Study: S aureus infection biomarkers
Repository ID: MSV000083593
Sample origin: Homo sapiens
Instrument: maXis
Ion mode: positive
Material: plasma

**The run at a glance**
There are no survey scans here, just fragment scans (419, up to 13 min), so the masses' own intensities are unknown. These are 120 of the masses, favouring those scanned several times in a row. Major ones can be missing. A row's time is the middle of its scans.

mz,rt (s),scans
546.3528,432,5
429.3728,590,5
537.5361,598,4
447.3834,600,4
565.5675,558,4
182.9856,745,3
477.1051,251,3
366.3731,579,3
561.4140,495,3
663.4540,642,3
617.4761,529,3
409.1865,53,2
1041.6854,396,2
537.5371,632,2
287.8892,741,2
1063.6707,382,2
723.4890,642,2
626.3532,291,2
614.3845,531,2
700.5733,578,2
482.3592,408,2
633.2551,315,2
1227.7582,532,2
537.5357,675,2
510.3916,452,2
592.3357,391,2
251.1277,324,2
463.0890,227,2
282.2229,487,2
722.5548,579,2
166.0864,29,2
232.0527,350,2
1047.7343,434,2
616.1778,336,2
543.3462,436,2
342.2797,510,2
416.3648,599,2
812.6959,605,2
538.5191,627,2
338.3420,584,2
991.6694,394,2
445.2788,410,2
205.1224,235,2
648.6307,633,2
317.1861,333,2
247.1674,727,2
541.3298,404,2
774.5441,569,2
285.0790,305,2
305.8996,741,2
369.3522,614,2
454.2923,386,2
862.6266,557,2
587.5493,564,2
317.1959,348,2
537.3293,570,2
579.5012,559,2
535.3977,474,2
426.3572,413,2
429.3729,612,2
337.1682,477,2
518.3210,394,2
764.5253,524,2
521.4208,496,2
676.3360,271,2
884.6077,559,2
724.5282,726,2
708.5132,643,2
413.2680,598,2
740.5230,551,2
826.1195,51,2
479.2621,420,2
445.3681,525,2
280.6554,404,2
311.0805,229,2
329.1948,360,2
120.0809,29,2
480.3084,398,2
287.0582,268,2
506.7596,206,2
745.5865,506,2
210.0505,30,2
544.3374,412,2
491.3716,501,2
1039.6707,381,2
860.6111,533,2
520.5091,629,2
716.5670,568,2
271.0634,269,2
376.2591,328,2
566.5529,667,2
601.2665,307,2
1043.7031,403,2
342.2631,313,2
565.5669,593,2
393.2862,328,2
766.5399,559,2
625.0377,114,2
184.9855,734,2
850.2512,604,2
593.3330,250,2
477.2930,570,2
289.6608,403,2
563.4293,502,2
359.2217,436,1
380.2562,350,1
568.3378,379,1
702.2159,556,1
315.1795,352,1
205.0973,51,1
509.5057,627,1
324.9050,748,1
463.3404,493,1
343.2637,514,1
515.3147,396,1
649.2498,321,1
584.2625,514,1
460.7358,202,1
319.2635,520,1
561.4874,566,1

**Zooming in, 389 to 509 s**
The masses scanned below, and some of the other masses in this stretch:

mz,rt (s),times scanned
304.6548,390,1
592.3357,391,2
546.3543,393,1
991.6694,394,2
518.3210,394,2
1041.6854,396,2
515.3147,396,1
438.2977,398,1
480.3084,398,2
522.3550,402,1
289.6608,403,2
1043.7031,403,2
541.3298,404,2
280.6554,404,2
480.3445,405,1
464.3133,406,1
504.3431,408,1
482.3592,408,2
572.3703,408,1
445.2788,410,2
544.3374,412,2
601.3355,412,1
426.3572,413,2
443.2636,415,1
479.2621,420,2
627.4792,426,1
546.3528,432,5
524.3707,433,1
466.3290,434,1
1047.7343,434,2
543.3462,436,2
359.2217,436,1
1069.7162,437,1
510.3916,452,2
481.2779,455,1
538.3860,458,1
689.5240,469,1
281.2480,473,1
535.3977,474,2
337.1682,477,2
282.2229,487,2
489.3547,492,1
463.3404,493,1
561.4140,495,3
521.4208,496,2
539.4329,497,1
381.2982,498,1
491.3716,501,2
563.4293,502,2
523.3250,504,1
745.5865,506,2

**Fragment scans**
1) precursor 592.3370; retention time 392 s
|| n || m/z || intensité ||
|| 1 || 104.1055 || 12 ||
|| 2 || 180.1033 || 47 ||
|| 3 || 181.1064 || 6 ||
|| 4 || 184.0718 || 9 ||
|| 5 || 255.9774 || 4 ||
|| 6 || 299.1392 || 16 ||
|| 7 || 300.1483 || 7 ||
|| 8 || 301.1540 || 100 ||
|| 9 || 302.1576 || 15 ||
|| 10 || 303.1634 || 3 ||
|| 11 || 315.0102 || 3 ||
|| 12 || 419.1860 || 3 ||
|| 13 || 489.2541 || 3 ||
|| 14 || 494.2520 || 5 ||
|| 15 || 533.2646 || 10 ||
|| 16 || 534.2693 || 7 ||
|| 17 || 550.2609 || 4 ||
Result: A weak lead: LPC 22:5, C30H52NO7P, [M+Na]+. Confidence 0.59.
Peak assignments:
180.1033 C10H14NO2+
301.1540 C13H27NaO4P+
533.2646 C27H43NaO7P+

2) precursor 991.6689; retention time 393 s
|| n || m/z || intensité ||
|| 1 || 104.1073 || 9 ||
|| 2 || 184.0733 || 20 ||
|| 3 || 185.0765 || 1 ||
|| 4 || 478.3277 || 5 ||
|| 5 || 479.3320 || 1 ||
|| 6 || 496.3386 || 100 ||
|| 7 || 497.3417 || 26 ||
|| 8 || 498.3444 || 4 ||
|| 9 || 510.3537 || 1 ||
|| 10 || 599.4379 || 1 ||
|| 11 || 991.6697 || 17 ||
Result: Composition C48H101N2O14P2+; not identified further. Confidence 0.98. Likely class: Glycerophospholipids.
Peak assignments:
104.1073 C5H14NO+
184.0733 C5H15NO4P+
478.3277 C24H49NO6P+
496.3386 C24H51NO7P+
991.6697 precursor

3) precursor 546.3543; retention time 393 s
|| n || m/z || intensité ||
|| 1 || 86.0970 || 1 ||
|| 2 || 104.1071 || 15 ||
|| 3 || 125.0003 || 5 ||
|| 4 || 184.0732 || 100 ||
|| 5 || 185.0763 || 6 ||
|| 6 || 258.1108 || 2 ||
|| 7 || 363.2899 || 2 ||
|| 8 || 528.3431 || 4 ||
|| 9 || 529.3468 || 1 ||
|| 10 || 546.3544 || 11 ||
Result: Lipid: LPC 20:3 (C28H52NO7P, [M+H]+).
Peak assignments:
104.1071 C5H14NO+
125.0003 C2H6O4P+
184.0732 C5H15NO4P+
546.3544 precursor

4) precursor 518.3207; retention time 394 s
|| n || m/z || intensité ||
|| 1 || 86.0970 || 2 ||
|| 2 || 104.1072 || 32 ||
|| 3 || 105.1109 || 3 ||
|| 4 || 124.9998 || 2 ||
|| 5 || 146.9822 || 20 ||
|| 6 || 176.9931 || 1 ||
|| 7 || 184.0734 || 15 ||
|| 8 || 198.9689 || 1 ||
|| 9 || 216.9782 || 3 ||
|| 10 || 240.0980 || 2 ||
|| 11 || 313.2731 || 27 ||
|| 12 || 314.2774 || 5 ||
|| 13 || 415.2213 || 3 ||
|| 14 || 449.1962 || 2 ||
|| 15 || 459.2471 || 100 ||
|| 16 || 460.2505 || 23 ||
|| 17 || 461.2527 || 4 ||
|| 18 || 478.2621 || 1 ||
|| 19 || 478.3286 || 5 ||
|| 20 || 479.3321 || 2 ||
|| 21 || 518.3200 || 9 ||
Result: C24H50NO7P, [M+Na]+: LPC 16:0 or an isomer (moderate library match).
Peak assignments:
86.0970 C5H12N+
104.1072 C5H14NO+
146.9822 C2H5NaO4P+
176.9931 C3H7NaO5P+
313.2731 C19H37O3+
415.2213 C19H37NaO6P+
459.2471 C21H41NaO7P+
518.3200 precursor

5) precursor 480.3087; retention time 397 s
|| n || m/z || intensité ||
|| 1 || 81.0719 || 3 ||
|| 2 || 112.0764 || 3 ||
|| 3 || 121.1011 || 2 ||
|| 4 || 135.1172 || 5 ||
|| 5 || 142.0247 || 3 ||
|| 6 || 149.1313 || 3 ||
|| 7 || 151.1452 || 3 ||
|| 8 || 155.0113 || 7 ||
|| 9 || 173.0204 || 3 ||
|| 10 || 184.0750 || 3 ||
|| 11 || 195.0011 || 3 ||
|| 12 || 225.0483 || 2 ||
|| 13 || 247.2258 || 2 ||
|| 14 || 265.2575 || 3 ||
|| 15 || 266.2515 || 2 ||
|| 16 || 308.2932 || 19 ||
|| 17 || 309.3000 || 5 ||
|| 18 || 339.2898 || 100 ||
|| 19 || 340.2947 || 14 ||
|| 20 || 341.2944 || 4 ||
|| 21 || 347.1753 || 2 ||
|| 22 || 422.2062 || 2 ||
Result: Level 3: LPE 18:1 | C23H46NO7P | [M+H]+.
Peak assignments:
135.1172 C10H15+
155.0113 C3H8O5P+
339.2898 C21H39O3+

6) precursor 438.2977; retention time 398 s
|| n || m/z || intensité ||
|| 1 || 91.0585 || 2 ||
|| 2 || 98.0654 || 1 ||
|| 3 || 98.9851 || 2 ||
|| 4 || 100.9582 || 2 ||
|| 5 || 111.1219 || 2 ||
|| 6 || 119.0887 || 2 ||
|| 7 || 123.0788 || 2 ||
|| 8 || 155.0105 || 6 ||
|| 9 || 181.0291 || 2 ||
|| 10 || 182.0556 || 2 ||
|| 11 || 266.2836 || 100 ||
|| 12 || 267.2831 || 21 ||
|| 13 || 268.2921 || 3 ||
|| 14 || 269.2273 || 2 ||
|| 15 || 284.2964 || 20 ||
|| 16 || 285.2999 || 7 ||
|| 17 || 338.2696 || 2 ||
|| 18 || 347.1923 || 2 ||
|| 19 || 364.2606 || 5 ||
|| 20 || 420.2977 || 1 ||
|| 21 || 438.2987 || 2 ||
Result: Ion C21H45NO6P+, likely [M+H]+ of C21H44NO6P; structure open. Confidence 0.97. Likely class: Glycerophospholipids.
Peak assignments:
155.0105 C3H8O5P+
266.2836 C18H36N+
284.2964 C18H38NO+
364.2606 C18H39NO4P+
438.2987 precursor

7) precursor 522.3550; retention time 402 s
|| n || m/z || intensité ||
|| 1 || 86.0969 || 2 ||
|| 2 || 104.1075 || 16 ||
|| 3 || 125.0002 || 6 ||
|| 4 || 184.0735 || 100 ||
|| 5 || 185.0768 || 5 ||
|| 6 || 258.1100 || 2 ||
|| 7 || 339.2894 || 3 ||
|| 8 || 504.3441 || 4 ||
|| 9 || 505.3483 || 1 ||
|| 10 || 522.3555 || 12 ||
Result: Fragments are those of a lysophosphatidylcholine. Mass fits LPC 18:1, C26H52NO7P, as [M+H]+.
Peak assignments:
104.1075 C5H14NO+
125.0002 C2H6O4P+
184.0735 C5H15NO4P+
522.3555 precursor

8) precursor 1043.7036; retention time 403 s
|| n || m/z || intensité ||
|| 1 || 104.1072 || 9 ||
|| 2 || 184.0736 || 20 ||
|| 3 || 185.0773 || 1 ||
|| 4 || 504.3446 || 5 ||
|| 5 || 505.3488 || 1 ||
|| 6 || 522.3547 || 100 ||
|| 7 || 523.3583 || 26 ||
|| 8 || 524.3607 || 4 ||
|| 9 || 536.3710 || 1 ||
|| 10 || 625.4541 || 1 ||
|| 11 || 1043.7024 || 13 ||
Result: Appears at about the same time as scan 7, and the two masses fit one molecule, C26H52NO7P, as [M+H]+ there and [2M+H]+ here. So this ion is probably C52H105N2O14P2+.

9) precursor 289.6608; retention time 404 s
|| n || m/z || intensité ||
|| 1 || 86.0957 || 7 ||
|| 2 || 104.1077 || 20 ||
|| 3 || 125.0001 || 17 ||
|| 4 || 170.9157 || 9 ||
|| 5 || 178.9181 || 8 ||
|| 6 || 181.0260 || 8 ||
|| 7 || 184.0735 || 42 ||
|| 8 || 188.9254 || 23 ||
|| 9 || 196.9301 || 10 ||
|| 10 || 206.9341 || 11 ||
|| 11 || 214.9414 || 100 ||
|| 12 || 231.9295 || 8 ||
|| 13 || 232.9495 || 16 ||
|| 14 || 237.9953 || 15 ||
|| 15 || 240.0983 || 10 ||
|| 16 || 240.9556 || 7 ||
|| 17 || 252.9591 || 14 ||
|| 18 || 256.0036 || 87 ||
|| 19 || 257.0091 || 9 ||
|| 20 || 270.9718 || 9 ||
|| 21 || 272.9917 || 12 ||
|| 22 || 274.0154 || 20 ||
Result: Low-mass fragments fit 86.0957 C5H12N+. Formula: undetermined. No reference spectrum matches.

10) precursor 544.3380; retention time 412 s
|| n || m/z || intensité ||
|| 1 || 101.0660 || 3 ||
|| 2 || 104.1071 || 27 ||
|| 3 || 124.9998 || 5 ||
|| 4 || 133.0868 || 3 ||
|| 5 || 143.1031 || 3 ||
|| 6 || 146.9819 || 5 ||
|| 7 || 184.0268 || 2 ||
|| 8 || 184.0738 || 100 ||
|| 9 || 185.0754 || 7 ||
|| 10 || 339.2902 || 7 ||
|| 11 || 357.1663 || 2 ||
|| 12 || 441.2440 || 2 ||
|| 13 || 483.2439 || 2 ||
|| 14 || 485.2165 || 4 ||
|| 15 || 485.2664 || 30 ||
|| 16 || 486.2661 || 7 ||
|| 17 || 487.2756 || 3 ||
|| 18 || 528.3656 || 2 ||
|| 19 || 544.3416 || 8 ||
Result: Likely the lipid LPC 20:4 (C28H50NO7P, [M+H]+). Confidence 0.87.
Peak assignments:
104.1071 C5H14NO+
124.9998 C2H6O4P+
184.0738 C5H15NO4P+
339.2902 C21H39O3+
485.2664 C25H42O7P+
544.3416 precursor

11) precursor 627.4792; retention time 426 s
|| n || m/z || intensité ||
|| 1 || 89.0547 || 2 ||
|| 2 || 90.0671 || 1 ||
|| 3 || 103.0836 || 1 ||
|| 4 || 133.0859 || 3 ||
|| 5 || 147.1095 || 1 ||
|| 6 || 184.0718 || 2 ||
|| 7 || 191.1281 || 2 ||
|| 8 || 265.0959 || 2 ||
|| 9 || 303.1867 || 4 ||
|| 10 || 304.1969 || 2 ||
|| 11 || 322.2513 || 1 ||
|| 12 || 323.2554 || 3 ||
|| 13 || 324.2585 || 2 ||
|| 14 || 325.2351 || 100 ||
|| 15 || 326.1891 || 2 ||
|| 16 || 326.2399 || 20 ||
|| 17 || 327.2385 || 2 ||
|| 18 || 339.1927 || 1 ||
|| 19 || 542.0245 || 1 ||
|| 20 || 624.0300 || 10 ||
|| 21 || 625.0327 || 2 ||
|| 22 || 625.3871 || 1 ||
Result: Composition C34H68NaO8+; not identified further. Confidence 0.93.
Peak assignments:
325.2351 C17H34NaO4+

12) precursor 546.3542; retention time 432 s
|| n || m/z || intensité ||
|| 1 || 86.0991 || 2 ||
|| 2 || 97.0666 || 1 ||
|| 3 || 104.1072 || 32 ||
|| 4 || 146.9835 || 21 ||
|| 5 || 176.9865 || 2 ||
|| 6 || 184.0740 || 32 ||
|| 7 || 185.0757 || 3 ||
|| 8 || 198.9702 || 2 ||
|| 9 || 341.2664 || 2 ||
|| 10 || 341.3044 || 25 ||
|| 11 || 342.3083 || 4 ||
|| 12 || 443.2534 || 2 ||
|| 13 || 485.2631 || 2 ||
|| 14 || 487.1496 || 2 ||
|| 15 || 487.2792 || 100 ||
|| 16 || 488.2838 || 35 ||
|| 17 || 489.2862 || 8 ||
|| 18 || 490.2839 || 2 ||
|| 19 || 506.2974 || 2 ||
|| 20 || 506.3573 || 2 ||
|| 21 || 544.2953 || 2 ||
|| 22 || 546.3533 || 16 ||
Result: A weak lead: LPC 18:0, C26H54NO7P, [M+Na]+. Confidence 0.53.
Peak assignments:
104.1072 C5H14NO+
146.9835 C4H4O4P+
341.3044 C21H41O3+
487.2792 C23H45NaO7P+
546.3533 precursor

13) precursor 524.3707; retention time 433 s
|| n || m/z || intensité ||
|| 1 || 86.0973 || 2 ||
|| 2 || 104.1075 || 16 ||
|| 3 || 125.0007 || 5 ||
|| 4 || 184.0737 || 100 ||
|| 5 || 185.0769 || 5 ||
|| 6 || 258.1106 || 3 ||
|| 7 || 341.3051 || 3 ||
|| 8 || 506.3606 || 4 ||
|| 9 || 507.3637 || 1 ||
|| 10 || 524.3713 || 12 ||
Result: Elutes with scan 12, and the two masses fit one molecule, C26H54NO7P, as [M+Na]+ there and [M+H]+ here. lysophosphatidylcholine; LPC 18:0; C26H54NO7P; [M+H]+.
Peak assignments:
104.1075 C5H14NO+
125.0007 C2H6O4P+
184.0737 C5H15NO4P+
524.3713 precursor

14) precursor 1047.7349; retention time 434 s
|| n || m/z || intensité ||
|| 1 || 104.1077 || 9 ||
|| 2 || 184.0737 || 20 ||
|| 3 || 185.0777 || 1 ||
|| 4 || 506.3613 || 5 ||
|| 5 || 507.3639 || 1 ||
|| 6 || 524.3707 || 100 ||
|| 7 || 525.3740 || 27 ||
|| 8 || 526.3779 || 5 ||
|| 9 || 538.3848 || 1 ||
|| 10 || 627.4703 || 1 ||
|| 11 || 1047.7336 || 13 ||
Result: Elutes with scan 13, and together they fit one molecule, C26H54NO7P, as [M+H]+ there and [2M+H]+ here. So this ion is probably C52H109N2O14P2+.

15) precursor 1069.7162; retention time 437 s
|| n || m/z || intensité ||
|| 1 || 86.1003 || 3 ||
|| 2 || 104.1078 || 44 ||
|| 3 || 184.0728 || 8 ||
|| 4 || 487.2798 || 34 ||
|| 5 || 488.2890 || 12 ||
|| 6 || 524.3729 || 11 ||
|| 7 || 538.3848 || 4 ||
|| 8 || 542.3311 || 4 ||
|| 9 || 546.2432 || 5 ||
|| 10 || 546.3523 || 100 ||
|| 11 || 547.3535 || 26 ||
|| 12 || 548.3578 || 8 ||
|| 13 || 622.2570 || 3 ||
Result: Elutes with scan 13, and together they fit one molecule, C26H54NO7P, as [M+H]+ there and [2M+Na]+ here. That would make the ion C52H108N2NaO14P2+.

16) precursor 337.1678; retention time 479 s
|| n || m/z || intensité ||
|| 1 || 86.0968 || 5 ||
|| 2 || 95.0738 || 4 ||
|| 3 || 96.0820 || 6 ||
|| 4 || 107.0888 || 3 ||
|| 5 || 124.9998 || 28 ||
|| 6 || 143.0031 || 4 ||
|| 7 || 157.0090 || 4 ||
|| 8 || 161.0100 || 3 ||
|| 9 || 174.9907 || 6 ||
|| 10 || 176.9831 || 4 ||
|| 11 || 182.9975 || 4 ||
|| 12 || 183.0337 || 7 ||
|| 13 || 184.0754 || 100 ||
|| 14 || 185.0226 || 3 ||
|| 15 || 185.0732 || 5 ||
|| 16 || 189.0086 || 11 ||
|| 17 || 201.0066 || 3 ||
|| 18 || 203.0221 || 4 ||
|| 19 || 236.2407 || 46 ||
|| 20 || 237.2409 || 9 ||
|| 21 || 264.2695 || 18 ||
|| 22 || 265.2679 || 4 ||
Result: Reads as metal adduct ion. A better scan would help confirm this. Confidence 0.56.

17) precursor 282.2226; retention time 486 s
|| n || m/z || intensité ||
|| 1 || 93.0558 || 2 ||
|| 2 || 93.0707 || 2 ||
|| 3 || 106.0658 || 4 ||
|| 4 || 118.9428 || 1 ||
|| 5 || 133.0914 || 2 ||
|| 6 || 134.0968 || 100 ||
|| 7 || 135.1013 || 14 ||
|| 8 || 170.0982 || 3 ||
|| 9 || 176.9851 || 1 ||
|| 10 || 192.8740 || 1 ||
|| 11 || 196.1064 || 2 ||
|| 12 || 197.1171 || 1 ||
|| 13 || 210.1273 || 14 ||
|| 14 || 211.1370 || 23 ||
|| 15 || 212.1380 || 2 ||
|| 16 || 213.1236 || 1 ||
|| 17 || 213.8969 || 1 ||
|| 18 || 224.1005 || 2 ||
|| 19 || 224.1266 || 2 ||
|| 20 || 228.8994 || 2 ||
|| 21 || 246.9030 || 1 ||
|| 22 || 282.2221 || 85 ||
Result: Tentatively N-phenyl-4-(2,4,4-trimethylpentan-2-yl)aniline, CC(C)(C)CC(C)(C)c1ccc(Nc2ccccc2)cc1 (C20H27N, [M+H]+). Confidence 0.57.
Chance of each structure for C20H27N [M+H]+:
N-phenyl-4-(2,4,4-trimethylpentan-2-yl)aniline, CC(C)(C)CC(C)(C)c1ccc(Nc2ccccc2)cc1 0.57
DBDPA, CC(C)(C)c1ccc(Nc2ccc(C(C)(C)C)cc2)cc1 0.10
4-(2-methylheptan-2-yl)-N-phenylaniline, CCCCCC(C)(C)c1ccc(Nc2ccccc2)cc1 0.06
other 0.27
Peak assignments:
106.0658 C7H8N+
134.0968 C9H12N+
210.1273 C15H16N+
211.1370 C15H17N+•
282.2221 precursor

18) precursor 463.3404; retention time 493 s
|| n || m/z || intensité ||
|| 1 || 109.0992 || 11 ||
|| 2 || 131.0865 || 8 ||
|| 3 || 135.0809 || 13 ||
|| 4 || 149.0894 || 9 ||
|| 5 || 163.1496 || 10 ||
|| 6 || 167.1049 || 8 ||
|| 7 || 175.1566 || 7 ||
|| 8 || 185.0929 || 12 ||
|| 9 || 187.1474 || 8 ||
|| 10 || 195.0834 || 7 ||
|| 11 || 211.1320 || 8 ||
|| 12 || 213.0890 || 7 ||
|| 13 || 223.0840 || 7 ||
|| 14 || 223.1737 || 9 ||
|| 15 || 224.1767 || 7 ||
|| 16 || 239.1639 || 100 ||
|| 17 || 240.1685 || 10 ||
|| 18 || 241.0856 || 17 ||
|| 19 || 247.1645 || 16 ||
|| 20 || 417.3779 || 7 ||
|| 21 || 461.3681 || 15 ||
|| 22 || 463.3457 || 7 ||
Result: Low-mass fragments fit 135.0809 C9H11O+, 131.0865 C10H11+. Formula: undetermined. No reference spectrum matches.

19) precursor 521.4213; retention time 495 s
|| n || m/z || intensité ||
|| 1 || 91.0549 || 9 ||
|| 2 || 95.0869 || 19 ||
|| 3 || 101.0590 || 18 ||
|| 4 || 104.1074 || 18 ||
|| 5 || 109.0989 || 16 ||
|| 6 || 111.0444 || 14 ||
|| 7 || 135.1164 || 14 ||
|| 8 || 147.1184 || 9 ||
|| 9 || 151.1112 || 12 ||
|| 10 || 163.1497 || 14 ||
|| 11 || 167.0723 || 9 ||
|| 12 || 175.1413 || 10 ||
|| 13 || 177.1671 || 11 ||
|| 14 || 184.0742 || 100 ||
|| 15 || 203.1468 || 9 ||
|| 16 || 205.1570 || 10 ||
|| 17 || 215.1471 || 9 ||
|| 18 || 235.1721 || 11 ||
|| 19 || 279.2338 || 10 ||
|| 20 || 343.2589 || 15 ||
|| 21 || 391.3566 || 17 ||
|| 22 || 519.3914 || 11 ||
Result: Low-mass fragments fit 135.1164 C10H15+, 111.0444 C6H7O2+, 104.1074 C5H14NO+, 91.0549 C7H7+. Possible markers: 104.1074 (choline). Formula: undetermined. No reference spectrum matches.

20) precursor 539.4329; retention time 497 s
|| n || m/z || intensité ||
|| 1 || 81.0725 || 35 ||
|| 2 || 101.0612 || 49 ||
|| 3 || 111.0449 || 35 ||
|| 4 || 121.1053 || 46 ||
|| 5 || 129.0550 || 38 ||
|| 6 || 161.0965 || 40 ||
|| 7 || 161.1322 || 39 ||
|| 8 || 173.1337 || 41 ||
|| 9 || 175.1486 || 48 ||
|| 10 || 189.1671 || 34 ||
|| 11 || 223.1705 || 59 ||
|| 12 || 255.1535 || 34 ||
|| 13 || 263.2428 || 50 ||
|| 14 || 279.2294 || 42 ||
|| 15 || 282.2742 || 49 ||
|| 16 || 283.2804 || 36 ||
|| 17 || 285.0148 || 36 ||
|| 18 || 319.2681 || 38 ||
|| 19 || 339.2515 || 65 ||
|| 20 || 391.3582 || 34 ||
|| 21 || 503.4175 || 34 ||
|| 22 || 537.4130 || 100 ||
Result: Low-mass fragments fit 173.1337 C13H17+, 161.1322 C12H17+, 111.0449 C6H7O2+. Candidate ion formulas, none certain: C32H59O6+ 0.15. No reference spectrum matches.

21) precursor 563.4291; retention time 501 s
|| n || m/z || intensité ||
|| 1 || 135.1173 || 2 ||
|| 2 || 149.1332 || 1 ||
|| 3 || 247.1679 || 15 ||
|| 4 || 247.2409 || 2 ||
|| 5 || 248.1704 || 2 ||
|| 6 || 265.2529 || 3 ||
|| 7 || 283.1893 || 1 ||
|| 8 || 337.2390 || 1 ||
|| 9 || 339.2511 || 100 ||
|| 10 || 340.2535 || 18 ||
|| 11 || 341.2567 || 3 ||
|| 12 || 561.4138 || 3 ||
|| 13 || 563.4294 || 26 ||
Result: Best ion formula, uncertain: C32H60NaO6+. Confidence 0.59.
Peak assignments:
247.1679 C14H24NaO2+
339.2511 C18H36NaO4+
563.4294 precursor

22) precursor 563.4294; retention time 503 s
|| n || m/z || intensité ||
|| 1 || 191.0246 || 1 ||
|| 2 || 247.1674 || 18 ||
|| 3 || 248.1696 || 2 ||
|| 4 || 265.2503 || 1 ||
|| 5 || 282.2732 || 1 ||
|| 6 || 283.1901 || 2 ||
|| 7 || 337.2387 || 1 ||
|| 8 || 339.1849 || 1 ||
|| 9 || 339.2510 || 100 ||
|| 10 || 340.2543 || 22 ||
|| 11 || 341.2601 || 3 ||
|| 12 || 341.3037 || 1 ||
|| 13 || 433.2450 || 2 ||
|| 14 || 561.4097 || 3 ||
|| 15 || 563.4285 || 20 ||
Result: Best ion formula, uncertain: C32H60NaO6+. Confidence 0.59.
Peak assignments:
247.1674 C14H24NaO2+
339.2510 C18H36NaO4+
563.4285 precursor

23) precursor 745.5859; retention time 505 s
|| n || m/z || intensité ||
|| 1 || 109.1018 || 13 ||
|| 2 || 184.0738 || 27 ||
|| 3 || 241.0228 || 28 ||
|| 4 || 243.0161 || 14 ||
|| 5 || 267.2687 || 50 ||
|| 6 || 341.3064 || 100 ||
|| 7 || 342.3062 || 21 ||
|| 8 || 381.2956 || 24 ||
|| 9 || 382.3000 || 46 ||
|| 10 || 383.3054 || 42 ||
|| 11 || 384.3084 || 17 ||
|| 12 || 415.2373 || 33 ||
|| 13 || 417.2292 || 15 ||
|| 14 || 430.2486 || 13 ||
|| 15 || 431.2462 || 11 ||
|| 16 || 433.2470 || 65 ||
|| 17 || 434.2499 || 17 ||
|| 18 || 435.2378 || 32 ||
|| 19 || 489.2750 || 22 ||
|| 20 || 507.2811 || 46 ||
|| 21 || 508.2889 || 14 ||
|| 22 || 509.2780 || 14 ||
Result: Ion C41H82N2O7P+, likely [M+H]+ of C41H81N2O7P; structure open. A better scan would help confirm this. Confidence 0.71.
Peak assignments:
109.1018 C8H13+
184.0738 C5H15NO4P+
241.0228 C5H10N2O7P+
267.2687 C18H35O+
417.2292 C20H36NO6P+•
430.2486 C22H39O6P+•
431.2462 C21H38NO6P+•
433.2470 C20H38N2O6P+

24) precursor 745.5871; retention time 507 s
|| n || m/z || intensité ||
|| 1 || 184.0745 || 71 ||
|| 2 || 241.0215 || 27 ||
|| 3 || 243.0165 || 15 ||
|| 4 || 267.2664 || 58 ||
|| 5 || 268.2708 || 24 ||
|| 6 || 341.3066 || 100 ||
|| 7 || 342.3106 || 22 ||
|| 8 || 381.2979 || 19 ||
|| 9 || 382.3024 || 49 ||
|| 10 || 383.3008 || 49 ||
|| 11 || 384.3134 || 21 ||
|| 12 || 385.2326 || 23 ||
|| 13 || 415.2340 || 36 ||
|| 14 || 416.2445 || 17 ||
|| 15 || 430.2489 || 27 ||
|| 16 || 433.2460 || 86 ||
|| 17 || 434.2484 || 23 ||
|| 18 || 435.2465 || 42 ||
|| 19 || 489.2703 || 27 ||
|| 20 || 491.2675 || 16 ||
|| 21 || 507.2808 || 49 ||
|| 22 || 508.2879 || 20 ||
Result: Composition C41H82N2O7P+; not identified further. A better scan would help confirm this.

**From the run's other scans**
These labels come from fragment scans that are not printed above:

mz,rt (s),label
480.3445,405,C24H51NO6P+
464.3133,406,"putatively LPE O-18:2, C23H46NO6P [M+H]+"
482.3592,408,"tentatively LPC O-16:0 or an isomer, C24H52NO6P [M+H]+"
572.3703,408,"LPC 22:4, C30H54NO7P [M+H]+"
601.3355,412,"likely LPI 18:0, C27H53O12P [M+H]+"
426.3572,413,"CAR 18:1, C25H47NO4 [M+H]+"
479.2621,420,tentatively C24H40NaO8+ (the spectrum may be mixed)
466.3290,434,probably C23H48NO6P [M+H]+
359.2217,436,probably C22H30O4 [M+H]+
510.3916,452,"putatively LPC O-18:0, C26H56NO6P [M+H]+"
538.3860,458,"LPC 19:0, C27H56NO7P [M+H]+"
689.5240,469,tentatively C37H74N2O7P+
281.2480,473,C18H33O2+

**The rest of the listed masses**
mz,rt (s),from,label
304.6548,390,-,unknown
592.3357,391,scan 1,"tentatively LPC 22:5, C30H52NO7P [M+Na]+"
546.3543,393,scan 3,"LPC 20:3, C28H52NO7P [M+H]+"
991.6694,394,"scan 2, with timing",probably [2M+H]+ of the molecule that gives 518.3210 (tentatively LPC 16:0 or an isomer)
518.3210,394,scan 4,"tentatively LPC 16:0 or an isomer, C24H50NO7P [M+Na]+"
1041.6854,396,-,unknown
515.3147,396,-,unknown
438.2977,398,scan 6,probably C21H44NO6P [M+H]+
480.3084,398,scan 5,"LPE 18:1, C23H46NO7P [M+H]+"
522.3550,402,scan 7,"LPC 18:1, C26H52NO7P [M+H]+"
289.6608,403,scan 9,unknown
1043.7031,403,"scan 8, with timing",probably [2M+H]+ of the molecule that gives 522.3550 (LPC 18:1)
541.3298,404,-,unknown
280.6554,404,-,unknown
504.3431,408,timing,probably [M+Na]+ of the molecule that gives 482.3592 (tentatively LPC O-16:0 or an isomer)
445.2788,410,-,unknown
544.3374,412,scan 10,"likely LPC 20:4, C28H50NO7P [M+H]+"
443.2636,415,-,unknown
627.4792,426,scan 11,C34H68NaO8+
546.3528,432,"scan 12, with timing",probably [M+Na]+ of the molecule that gives 524.3707 (LPC 18:0)
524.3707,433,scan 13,"LPC 18:0, C26H54NO7P [M+H]+"
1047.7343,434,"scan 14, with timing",probably [2M+H]+ of the molecule that gives 524.3707 (LPC 18:0)
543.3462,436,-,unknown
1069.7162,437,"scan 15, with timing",probably [2M+Na]+ of the molecule that gives 524.3707 (LPC 18:0)
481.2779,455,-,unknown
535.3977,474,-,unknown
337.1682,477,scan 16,probably a metal adduct ion
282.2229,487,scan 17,"tentatively N-phenyl-4-(2,4,4-trimethylpentan-2-yl)aniline, C20H27N [M+H]+, usually a lab contaminant"
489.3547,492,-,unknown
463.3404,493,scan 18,unknown
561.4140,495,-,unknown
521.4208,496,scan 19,unknown
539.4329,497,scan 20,unknown
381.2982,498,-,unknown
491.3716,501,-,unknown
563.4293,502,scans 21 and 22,tentatively C32H60NaO6+
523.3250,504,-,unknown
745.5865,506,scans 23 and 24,probably C41H81N2O7P [M+H]+

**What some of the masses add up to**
- At 394 s, 2 masses probably come from one molecule, tentatively LPC 16:0 or an isomer (C24H50NO7P): 518.3210 [M+Na]+ and 991.6694 [2M+H]+.
- At 402 s, 2 masses probably come from one molecule, LPC 18:1 (C26H52NO7P): 522.3550 [M+H]+ and 1043.7031 [2M+H]+.
- At 408 s, 2 masses probably come from one molecule, tentatively LPC O-16:0 or an isomer (C24H52NO6P): 482.3592 [M+H]+ and 504.3431 [M+Na]+.
- At 433 s, 4 masses probably come from one molecule, LPC 18:0 (C26H54NO7P): 524.3707 [M+H]+, 546.3528 [M+Na]+, 1047.7343 [2M+H]+ and 1069.7162 [2M+Na]+.